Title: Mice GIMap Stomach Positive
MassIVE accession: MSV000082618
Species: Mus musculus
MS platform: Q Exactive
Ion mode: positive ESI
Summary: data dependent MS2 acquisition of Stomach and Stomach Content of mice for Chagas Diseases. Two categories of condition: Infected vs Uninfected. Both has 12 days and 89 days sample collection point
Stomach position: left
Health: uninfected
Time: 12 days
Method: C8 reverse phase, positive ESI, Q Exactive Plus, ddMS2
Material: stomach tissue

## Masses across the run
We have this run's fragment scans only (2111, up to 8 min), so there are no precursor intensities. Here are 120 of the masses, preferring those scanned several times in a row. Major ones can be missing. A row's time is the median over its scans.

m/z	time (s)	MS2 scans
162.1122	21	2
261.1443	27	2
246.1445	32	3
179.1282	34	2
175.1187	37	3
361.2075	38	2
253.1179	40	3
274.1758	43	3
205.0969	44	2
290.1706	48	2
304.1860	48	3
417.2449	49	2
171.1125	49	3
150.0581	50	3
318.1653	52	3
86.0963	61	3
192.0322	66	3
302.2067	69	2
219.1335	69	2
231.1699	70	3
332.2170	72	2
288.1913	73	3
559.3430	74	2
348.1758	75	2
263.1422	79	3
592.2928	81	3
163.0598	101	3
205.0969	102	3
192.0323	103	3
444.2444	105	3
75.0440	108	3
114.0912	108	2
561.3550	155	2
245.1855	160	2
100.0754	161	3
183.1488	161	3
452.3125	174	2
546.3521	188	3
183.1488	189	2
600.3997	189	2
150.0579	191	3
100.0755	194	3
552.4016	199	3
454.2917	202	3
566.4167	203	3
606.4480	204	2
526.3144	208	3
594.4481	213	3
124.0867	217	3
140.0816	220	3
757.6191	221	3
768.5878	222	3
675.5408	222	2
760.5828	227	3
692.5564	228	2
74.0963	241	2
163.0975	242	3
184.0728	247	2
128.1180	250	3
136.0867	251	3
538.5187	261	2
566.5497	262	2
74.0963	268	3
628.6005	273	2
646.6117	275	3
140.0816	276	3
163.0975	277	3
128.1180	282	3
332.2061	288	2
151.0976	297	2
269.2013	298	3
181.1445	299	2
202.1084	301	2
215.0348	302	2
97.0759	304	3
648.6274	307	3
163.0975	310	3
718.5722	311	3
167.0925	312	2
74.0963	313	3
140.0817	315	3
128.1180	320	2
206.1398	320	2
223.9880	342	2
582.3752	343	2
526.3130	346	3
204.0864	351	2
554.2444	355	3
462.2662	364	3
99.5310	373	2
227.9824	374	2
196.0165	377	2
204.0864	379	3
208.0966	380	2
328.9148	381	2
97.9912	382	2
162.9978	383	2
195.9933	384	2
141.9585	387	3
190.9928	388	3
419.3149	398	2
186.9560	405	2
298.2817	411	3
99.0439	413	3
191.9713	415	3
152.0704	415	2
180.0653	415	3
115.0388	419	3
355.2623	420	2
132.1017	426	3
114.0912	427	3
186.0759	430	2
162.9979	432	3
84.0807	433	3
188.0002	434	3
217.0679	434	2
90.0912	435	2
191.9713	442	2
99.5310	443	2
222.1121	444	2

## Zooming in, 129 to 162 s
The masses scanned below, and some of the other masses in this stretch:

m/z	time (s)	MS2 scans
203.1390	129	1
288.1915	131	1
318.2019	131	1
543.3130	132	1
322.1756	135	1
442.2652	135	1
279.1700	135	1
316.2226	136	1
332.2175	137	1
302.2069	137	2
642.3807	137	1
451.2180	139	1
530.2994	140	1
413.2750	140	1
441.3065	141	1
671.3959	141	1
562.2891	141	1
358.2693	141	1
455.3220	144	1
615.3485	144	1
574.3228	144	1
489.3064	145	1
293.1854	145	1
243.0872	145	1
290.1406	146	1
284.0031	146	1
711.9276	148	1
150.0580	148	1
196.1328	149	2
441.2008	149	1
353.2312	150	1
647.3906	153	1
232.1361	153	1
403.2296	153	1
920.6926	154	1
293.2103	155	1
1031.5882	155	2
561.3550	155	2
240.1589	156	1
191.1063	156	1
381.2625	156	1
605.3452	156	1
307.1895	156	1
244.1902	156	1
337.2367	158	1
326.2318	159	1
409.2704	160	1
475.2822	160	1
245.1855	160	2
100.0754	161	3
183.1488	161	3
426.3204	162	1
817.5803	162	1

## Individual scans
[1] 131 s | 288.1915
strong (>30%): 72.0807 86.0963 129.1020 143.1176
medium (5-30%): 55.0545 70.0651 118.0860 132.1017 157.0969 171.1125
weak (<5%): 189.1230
Ion C13H26N3O4+, likely [M+H]+ of C13H25N3O4; structure open. Estimated probability 0.97. Likely class: Carboxylic acids and derivatives.
Candidates for C13H25N3O4 [M+H]+, with the chance of each: Gly-Val-Leu, CC(C)CC(NC(=O)C(NC(=O)CN)C(C)C)C(=O)O (0.32); Gly-Val-Ile, CCC(C)C(NC(=O)C(NC(=O)CN)C(C)C)C(=O)O (0.07); something else (0.61)
Fragment ions: m/z 189.1230 C8H17N2O3+ loss of C5H9NO; m/z 171.1125 C8H15N2O2+; m/z 157.0969 C7H13N2O2+; m/z 143.1176 C7H15N2O+; m/z 132.1017 C6H14NO2+; m/z 129.1020 C6H13N2O+; m/z 118.0860 C5H12NO2+; m/z 86.0963 C5H12N+; m/z 72.0807 C4H10N+; m/z 70.0651 C4H8N+; m/z 55.0545 C4H7+

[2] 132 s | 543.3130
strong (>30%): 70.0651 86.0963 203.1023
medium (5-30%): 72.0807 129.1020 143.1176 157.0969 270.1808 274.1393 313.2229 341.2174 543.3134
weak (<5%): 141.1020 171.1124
Ion C24H43N6O8+, likely [M+H]+ of C24H42N6O8; structure open. Estimated probability 0.93.
Fragment ions: m/z 543.3134 C24H43N6O8+ precursor; m/z 313.2229 C15H29N4O3+; m/z 274.1393 C11H20N3O5+; m/z 270.1808 C13H24N3O3+; m/z 203.1023 C8H15N2O4+; m/z 171.1124 C8H15N2O2+; m/z 157.0969 C7H13N2O2+; m/z 143.1176 C7H15N2O+; m/z 141.1020 C7H13N2O+; m/z 129.1020 C6H13N2O+; m/z 86.0963 C5H12N+; m/z 72.0807 C4H10N+; m/z 70.0651 C4H8N+

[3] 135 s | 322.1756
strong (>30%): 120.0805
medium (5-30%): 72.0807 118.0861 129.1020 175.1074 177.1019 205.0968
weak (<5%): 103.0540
Ion C16H24N3O4+, likely [M+H]+ of C16H23N3O4; structure open. Estimated probability 0.98.
Fragment ions: m/z 205.0968 C11H13N2O2+; m/z 177.1019 C10H13N2O+; m/z 175.1074 C7H15N2O3+; m/z 129.1020 C6H13N2O+; m/z 120.0805 C8H10N+; m/z 118.0861 C5H12NO2+; m/z 103.0540 C8H7+; m/z 72.0807 C4H10N+

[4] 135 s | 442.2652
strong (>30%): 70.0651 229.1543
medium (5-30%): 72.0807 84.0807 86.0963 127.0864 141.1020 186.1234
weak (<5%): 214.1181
Ion C20H36N5O6+, likely [M+H]+ of C20H35N5O6; structure open. Estimated probability 1.00.
Candidates for C20H35N5O6 [M+H]+, with the chance of each: CCC(C)C(NC(=O)C1CCCN1C(=O)C(NC(=O)C(N)CC(N)=O)C(C)C)C(=O)O (in silico) (0.10); CC(C)CC(NC(=O)C1CCCN1C(=O)C(NC(=O)C(N)CC(N)=O)C(C)C)C(=O)O (in silico) (0.05); something else (0.85)
Fragment ions: m/z 229.1543 C11H21N2O3+; m/z 214.1181 C9H16N3O3+; m/z 186.1234 C8H16N3O2+; m/z 141.1020 C7H13N2O+; m/z 127.0864 C6H11N2O+; m/z 86.0963 C5H12N+; m/z 84.0807 C5H10N+; m/z 72.0807 C4H10N+; m/z 70.0651 C4H8N+

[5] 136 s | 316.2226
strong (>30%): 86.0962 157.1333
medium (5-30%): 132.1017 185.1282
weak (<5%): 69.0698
Ion C15H30N3O4+, likely [M+H]+ of C15H29N3O4; structure open. Estimated probability 0.99.
Candidates for C15H29N3O4 [M+H]+, with the chance of each: Ala-Ile-Ile, CCC(C)C(NC(=O)C(NC(=O)C(C)N)C(C)CC)C(=O)O (0.08); Ala-Ile-Leu, CCC(C)C(NC(=O)C(C)N)C(=O)NC(CC(C)C)C(=O)O (0.06); Ala-Leu-Ile, CCC(C)C(NC(=O)C(CC(C)C)NC(=O)C(C)N)C(=O)O (0.05); Ala-Leu-Leu, CC(C)CC(NC(=O)C(CC(C)C)NC(=O)C(C)N)C(=O)O (0.03); something else (0.78)
Fragment ions: m/z 185.1282 C9H17N2O2+; m/z 157.1333 C8H17N2O+; m/z 132.1017 C6H14NO2+; m/z 86.0962 C5H12N+; m/z 69.0698 C5H9+

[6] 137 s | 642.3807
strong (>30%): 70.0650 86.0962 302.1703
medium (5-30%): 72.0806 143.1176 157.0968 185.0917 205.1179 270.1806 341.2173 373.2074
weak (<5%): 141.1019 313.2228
Ion C29H52N7O9+, likely [M+H]+ of C29H51N7O9; structure open. Estimated probability 0.99. Likely class: Polypeptides.
Candidates for C29H51N7O9 [M+H]+, with the chance of each: CC(C)CC(N)C(=O)NCC(=O)NC(C(=O)NC(C)C(=O)N1CCCC1C(=O)NC(CO)C(=O)NC(C(=O)O)C(C)C)C(C)C (in silico) (0.15); something else (0.85)
Fragment ions: m/z 373.2074 C16H29N4O6+; m/z 313.2228 C15H29N4O3+; m/z 302.1703 C13H24N3O5+; m/z 270.1806 C13H24N3O3+; m/z 205.1179 C8H17N2O4+; m/z 185.0917 C8H13N2O3+; m/z 157.0968 C7H13N2O2+; m/z 143.1176 C7H15N2O+; m/z 141.1019 C7H13N2O+; m/z 86.0962 C5H12N+; m/z 72.0806 C4H10N+; m/z 70.0650 C4H8N+

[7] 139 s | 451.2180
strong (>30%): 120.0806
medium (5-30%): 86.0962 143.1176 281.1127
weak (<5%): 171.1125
Ion C21H31N4O7+, likely [M+H]+ of C21H30N4O7; structure open. Estimated probability 0.99.
Fragment ions: m/z 281.1127 C13H17N2O5+; m/z 171.1125 C8H15N2O2+; m/z 143.1176 C7H15N2O+; m/z 120.0806 C8H10N+; m/z 86.0962 C5H12N+

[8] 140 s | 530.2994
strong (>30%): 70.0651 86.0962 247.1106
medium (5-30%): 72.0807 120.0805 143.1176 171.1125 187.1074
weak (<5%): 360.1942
Fragments with one fitting formula: 171.1125 C8H15N2O2+, 143.1176 C7H15N2O+, 120.0805 C8H10N+, 86.0962 C5H12N+, 72.0807 C4H10N+, 70.0651 C4H8N+. No formula scored well. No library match.

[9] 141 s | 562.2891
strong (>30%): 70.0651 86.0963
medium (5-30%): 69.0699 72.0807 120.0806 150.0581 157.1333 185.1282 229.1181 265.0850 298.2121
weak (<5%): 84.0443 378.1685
Tentative composition C24H44N5O8S+. Estimated probability 0.66.
Fragment ions: m/z 378.1685 C15H28N3O6S+; m/z 298.2121 C15H28N3O3+; m/z 229.1181 C10H17N2O4+; m/z 185.1282 C9H17N2O2+; m/z 157.1333 C8H17N2O+; m/z 150.0581 C5H12NO2S+; m/z 120.0806 C8H10N+; m/z 86.0963 C5H12N+; m/z 84.0443 C4H6NO+; m/z 72.0807 C4H10N+; m/z 70.0651 C4H8N+; m/z 69.0699 C5H9+

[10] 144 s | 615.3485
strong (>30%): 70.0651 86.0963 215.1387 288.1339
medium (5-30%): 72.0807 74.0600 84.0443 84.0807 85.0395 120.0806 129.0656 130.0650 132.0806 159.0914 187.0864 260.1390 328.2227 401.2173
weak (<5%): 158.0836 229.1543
Ion C31H47N6O7+, likely [M+H]+ of C31H46N6O7; structure open. Estimated probability 0.79.
Candidates for C31H46N6O7 [M+H]+, with the chance of each: CCC(C)C1NC(=O)C(C(C)O)NC(=O)C(C(C)C)NC(=O)C2CCCN2C(=O)CNC(=O)C(Cc2ccccc2)NC1=O (0.14); CCC(C)C(N)C(=O)NC(C(=O)NC(Cc1c[nH]c2ccccc12)C(=O)N1CCCC1C(=O)NC(C(=O)O)C(C)C)C(C)O (in silico) (0.12); something else (0.74)
Fragment ions: m/z 401.2173 C21H29N4O4+; m/z 328.2227 C16H30N3O4+; m/z 288.1339 C15H18N3O3+; m/z 260.1390 C14H18N3O2+; m/z 229.1543 C11H21N2O3+; m/z 215.1387 C10H19N2O3+; m/z 187.0864 C11H11N2O+; m/z 159.0914 C10H11N2+; m/z 132.0806 C9H10N+; m/z 130.0650 C9H8N+; m/z 129.0656 C5H9N2O2+; m/z 120.0806 C8H10N+; m/z 86.0963 C5H12N+; m/z 85.0395 C3H5N2O+; m/z 84.0807 C5H10N+; m/z 84.0443 C4H6NO+; m/z 74.0600 C3H8NO+; m/z 72.0807 C4H10N+; m/z 70.0651 C4H8N+

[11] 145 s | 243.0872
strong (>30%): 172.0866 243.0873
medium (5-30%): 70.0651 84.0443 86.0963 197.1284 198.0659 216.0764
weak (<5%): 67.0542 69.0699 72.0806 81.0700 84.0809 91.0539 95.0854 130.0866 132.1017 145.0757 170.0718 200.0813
Likely lumichrome, Cc1cc2nc3[nH]c(=O)[nH]c(=O)c3nc2cc1C (C12H10N4O2, [M+H]+). Estimated probability 0.85. Likely class: Pteridines and derivatives.
Candidates for C12H10N4O2 [M+H]+, with the chance of each: lumichrome, Cc1cc2nc3[nH]c(=O)[nH]c(=O)c3nc2cc1C (0.85); something else (0.15)
Fragment ions: m/z 243.0873 C12H11N4O2+ precursor; m/z 216.0764 C11H10N3O2+ loss of HCN; m/z 200.0813 C11H10N3O+ loss of HNCO; m/z 198.0659 C11H8N3O+ loss of CH3NO; m/z 172.0866 C10H10N3+ loss of C2HNO2; m/z 170.0718 C10H8N3+ loss of C2H3NO2; m/z 145.0757 C9H9N2+ loss of C3H2N2O2; m/z 91.0539 C7H7+; m/z 84.0443 C4H6NO+; m/z 67.0542 C5H7+

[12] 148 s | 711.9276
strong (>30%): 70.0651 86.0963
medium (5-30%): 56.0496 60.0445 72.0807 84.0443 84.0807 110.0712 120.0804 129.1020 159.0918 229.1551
Fragments with one fitting formula: 159.0918 C10H11N2+, 129.1020 C6H13N2O+, 120.0804 C8H10N+, 110.0712 C5H8N3+, 86.0963 C5H12N+, 84.0807 C5H10N+, 84.0443 C4H6NO+, 72.0807 C4H10N+, 70.0651 C4H8N+, 60.0445 C2H6NO+, 56.0496 C3H6N+. No formula scored well. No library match.

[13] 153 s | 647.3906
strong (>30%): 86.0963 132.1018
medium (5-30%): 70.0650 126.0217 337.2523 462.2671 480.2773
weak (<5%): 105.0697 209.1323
Fragments with one fitting formula: 132.1018 C6H14NO2+, 86.0963 C5H12N+, 70.0650 C4H8N+. No formula scored well. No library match.

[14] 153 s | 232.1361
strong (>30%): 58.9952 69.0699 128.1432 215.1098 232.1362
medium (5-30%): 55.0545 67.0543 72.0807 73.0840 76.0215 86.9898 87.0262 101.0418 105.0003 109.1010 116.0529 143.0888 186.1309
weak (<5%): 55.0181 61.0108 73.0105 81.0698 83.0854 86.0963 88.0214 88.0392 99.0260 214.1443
Likely 2-heptyl-1,3-thiazolidine-4-carboxylic acid, CCCCCCCC1NC(C(=O)O)CS1 (C11H21NO2S, [M+H]+). Estimated probability 0.70. Likely class: Carboxylic acids and derivatives.
Candidates for C11H21NO2S [M+H]+, with the chance of each: 2-heptyl-1,3-thiazolidine-4-carboxylic acid, CCCCCCCC1NC(C(=O)O)CS1 (0.70); 2-heptan-3-yl-1,3-thiazolidine-4-carboxylic acid, CCCCC(CC)C1NC(C(=O)O)CS1 (0.03); something else (0.27)
Fragment ions: m/z 232.1362 C11H22NO2S+ precursor; m/z 215.1098 C11H19O2S+ loss of NH3; m/z 186.1309 C10H20NS+ loss of CH2O2; m/z 143.0888 C8H15S+ loss of C3H7NO2; m/z 128.1432 C8H18N+; m/z 116.0529 C5H10NS+; m/z 109.1010 C8H13+; m/z 105.0003 C3H5O2S+; m/z 101.0418 C5H9S+; m/z 99.0260 C5H7S+; m/z 88.0392 C3H6NO2+; m/z 88.0214 C3H6NS+; m/z 87.0262 C4H7S+; m/z 86.9898 C3H3OS+; m/z 86.0963 C5H12N+; m/z 83.0854 C6H11+; m/z 81.0698 C6H9+; m/z 76.0215 C2H6NS+; m/z 73.0105 C3H5S+; m/z 72.0807 C4H10N+; m/z 69.0699 C5H9+; m/z 67.0543 C5H7+; m/z 61.0108 C2H5S+; m/z 58.9952 C2H3S+; m/z 55.0545 C4H7+; m/z 55.0181 C3H3O+

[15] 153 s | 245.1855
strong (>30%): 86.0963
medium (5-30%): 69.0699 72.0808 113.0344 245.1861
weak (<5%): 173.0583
[M+H]+ of C12H24N2O3; probably H-Leu-Ile-OH, CCC(C)C(NC(=O)C(N)CC(C)C)C(=O)O or a near isomer. Estimated probability 0.75.
Candidates for C12H24N2O3 [M+H]+, with the chance of each: H-Leu-Ile-OH, CCC(C)C(NC(=O)C(N)CC(C)C)C(=O)O (0.08); Leucylleucine, CC(C)CC(N)C(=O)NC(CC(C)C)C(=O)O (0.05); H-Ile-Leu-OH, CCC(C)C(N)C(=O)NC(CC(C)C)C(=O)O (0.05); Isoleucylisoleucine, CCC(C)C(N)C(=O)NC(C(=O)O)C(C)CC (0.04); something else (0.78)
Fragment ions: m/z 245.1861 C12H25N2O3+ precursor; m/z 113.0344 C4H5N2O2+; m/z 86.0963 C5H12N+; m/z 72.0808 C4H10N+; m/z 69.0699 C5H9+

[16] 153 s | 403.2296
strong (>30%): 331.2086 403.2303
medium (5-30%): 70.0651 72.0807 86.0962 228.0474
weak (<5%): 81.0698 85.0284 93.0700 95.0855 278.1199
Fragments with one fitting formula: 95.0855 C7H11+, 93.0700 C7H9+, 86.0962 C5H12N+, 85.0284 C4H5O2+, 81.0698 C6H9+, 72.0807 C4H10N+, 70.0651 C4H8N+. No formula scored well. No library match.

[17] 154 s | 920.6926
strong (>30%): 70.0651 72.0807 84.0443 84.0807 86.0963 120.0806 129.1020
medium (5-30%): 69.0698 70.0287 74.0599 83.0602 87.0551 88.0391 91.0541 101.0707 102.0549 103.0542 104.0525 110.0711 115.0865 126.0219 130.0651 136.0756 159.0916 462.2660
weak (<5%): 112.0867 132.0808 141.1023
Fragments with one fitting formula: 159.0916 C10H11N2+, 136.0756 C8H10NO+, 130.0651 C9H8N+, 129.1020 C6H13N2O+, 120.0806 C8H10N+, 115.0865 C5H11N2O+, 110.0711 C5H8N3+, 103.0542 C8H7+, 102.0549 C4H8NO2+, 101.0707 C4H9N2O+, 91.0541 C7H7+, 88.0391 C3H6NO2+, 87.0551 C3H7N2O+, 86.0963 C5H12N+, 84.0807 C5H10N+, 84.0443 C4H6NO+, 83.0602 C4H7N2+, 74.0599 C3H8NO+, 72.0807 C4H10N+, 70.0651 C4H8N+, 70.0287 C3H4NO+, 69.0698 C5H9+. No formula scored well. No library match.

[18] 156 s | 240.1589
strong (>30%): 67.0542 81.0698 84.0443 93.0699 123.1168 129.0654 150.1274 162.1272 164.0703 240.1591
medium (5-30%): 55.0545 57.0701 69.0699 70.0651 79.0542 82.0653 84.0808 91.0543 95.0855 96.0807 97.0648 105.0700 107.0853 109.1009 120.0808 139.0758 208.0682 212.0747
Tentative composition C13H22NO3+. Estimated probability 0.86.
Fragment ions: m/z 240.1591 C13H22NO3+ precursor; m/z 162.1272 C11H16N+ loss of C2H6O3; m/z 150.1274 C10H16N+ loss of C3H6O3; m/z 139.0758 C8H11O2+; m/z 123.1168 C9H15+; m/z 120.0808 C8H10N+; m/z 109.1009 C8H13+; m/z 107.0853 C8H11+; m/z 105.0700 C8H9+; m/z 97.0648 C6H9O+; m/z 96.0807 C6H10N+; m/z 95.0855 C7H11+; m/z 93.0699 C7H9+; m/z 91.0543 C7H7+; m/z 84.0808 C5H10N+; m/z 84.0443 C4H6NO+; m/z 82.0653 C5H8N+; m/z 81.0698 C6H9+; m/z 79.0542 C6H7+; m/z 70.0651 C4H8N+; m/z 69.0699 C5H9+; m/z 67.0542 C5H7+; m/z 57.0701 C4H9+; m/z 55.0545 C4H7+

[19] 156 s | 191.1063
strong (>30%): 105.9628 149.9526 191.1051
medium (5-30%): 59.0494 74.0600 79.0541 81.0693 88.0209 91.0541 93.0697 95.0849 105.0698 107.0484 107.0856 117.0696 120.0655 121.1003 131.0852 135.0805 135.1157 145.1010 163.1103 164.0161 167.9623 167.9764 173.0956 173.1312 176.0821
Composition C12H15O2+; not identified further.

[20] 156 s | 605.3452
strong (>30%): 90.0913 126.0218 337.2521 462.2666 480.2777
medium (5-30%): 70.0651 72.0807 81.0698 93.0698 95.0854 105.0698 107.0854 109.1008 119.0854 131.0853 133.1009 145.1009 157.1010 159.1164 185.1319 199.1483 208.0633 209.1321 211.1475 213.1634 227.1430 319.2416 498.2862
Tentative composition C29H53N2O9S+. Estimated probability 0.57.
Fragment ions: m/z 498.2862 C26H44NO6S+; m/z 480.2777 C26H42NO5S+; m/z 462.2666 C26H40NO4S+; m/z 337.2521 C16H37N2O3S+; m/z 227.1430 C16H19O+; m/z 213.1634 C16H21+; m/z 211.1475 C16H19+; m/z 208.0633 C7H14NO4S+; m/z 199.1483 C15H19+; m/z 185.1319 C14H17+; m/z 159.1164 C12H15+; m/z 157.1010 C12H13+; m/z 145.1009 C11H13+; m/z 133.1009 C10H13+; m/z 131.0853 C10H11+; m/z 126.0218 C2H8NO3S+; m/z 119.0854 C9H11+; m/z 109.1008 C8H13+; m/z 107.0854 C8H11+; m/z 105.0698 C8H9+; m/z 95.0854 C7H11+; m/z 93.0698 C7H9+; m/z 90.0913 C4H12NO+; m/z 81.0698 C6H9+; m/z 72.0807 C4H10N+; m/z 70.0651 C4H8N+

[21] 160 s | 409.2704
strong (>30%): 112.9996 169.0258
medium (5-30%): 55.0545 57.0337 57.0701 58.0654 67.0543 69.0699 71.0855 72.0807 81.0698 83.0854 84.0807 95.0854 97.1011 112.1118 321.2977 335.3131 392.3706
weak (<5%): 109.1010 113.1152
Fragments with one fitting formula: 112.1118 C7H14N+, 97.1011 C7H13+, 95.0854 C7H11+, 84.0807 C5H10N+, 83.0854 C6H11+, 81.0698 C6H9+, 72.0807 C4H10N+, 71.0855 C5H11+, 69.0699 C5H9+, 67.0543 C5H7+, 58.0654 C3H8N+, 57.0701 C4H9+, 57.0337 C3H5O+, 55.0545 C4H7+. No formula scored well. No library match.

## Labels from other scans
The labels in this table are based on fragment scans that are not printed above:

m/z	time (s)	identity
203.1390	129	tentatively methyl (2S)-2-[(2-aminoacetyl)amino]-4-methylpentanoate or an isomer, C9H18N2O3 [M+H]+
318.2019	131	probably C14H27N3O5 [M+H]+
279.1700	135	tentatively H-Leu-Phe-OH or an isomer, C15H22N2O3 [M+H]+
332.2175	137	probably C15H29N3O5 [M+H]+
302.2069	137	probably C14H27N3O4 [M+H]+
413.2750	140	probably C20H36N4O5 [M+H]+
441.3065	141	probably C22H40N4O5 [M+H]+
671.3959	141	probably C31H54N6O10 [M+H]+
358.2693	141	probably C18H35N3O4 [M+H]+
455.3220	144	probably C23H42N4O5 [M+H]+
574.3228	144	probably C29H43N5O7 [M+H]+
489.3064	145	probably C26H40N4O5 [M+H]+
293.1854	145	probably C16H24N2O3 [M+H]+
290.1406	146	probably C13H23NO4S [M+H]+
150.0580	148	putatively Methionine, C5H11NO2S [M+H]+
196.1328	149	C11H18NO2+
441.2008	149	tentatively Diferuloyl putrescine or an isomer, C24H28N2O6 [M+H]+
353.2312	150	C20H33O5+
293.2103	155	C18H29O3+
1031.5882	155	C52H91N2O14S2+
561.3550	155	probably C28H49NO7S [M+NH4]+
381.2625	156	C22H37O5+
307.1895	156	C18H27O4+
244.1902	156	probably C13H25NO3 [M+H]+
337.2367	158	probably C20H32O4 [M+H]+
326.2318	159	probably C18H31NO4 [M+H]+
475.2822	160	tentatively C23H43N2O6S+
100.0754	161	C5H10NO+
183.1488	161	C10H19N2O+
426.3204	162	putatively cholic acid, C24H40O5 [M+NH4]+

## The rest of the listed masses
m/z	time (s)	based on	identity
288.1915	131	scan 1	probably C13H25N3O4 [M+H]+
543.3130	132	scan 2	probably C24H42N6O8 [M+H]+
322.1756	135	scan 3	probably C16H23N3O4 [M+H]+
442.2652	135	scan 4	probably C20H35N5O6 [M+H]+
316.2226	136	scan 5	probably C15H29N3O4 [M+H]+
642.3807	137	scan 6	probably C29H51N7O9 [M+H]+
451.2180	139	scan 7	probably C21H30N4O7 [M+H]+
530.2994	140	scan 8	unknown
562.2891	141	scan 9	tentatively C24H44N5O8S+
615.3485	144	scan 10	probably C31H46N6O7 [M+H]+
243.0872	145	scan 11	likely lumichrome, C12H10N4O2 [M+H]+
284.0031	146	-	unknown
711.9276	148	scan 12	unknown
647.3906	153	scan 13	unknown
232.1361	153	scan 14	likely 2-heptyl-1,3-thiazolidine-4-carboxylic acid, C11H21NO2S [M+H]+
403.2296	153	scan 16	unknown
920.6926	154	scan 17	unknown
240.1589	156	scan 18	tentatively C13H22NO3+
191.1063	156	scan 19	probably C12H15O2+
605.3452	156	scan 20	tentatively C29H53N2O9S+
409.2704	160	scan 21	unknown
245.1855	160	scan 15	likely H-Leu-Ile-OH or an isomer, C12H24N2O3 [M+H]+
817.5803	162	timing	probably [2M+H]+ of the molecule that gives 426.3204 (putatively cholic acid)

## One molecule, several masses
- At 162 s, 2 masses probably come from one molecule, putatively cholic acid (C24H40O5): 426.3204 [M+NH4]+ and 817.5803 [2M+H]+.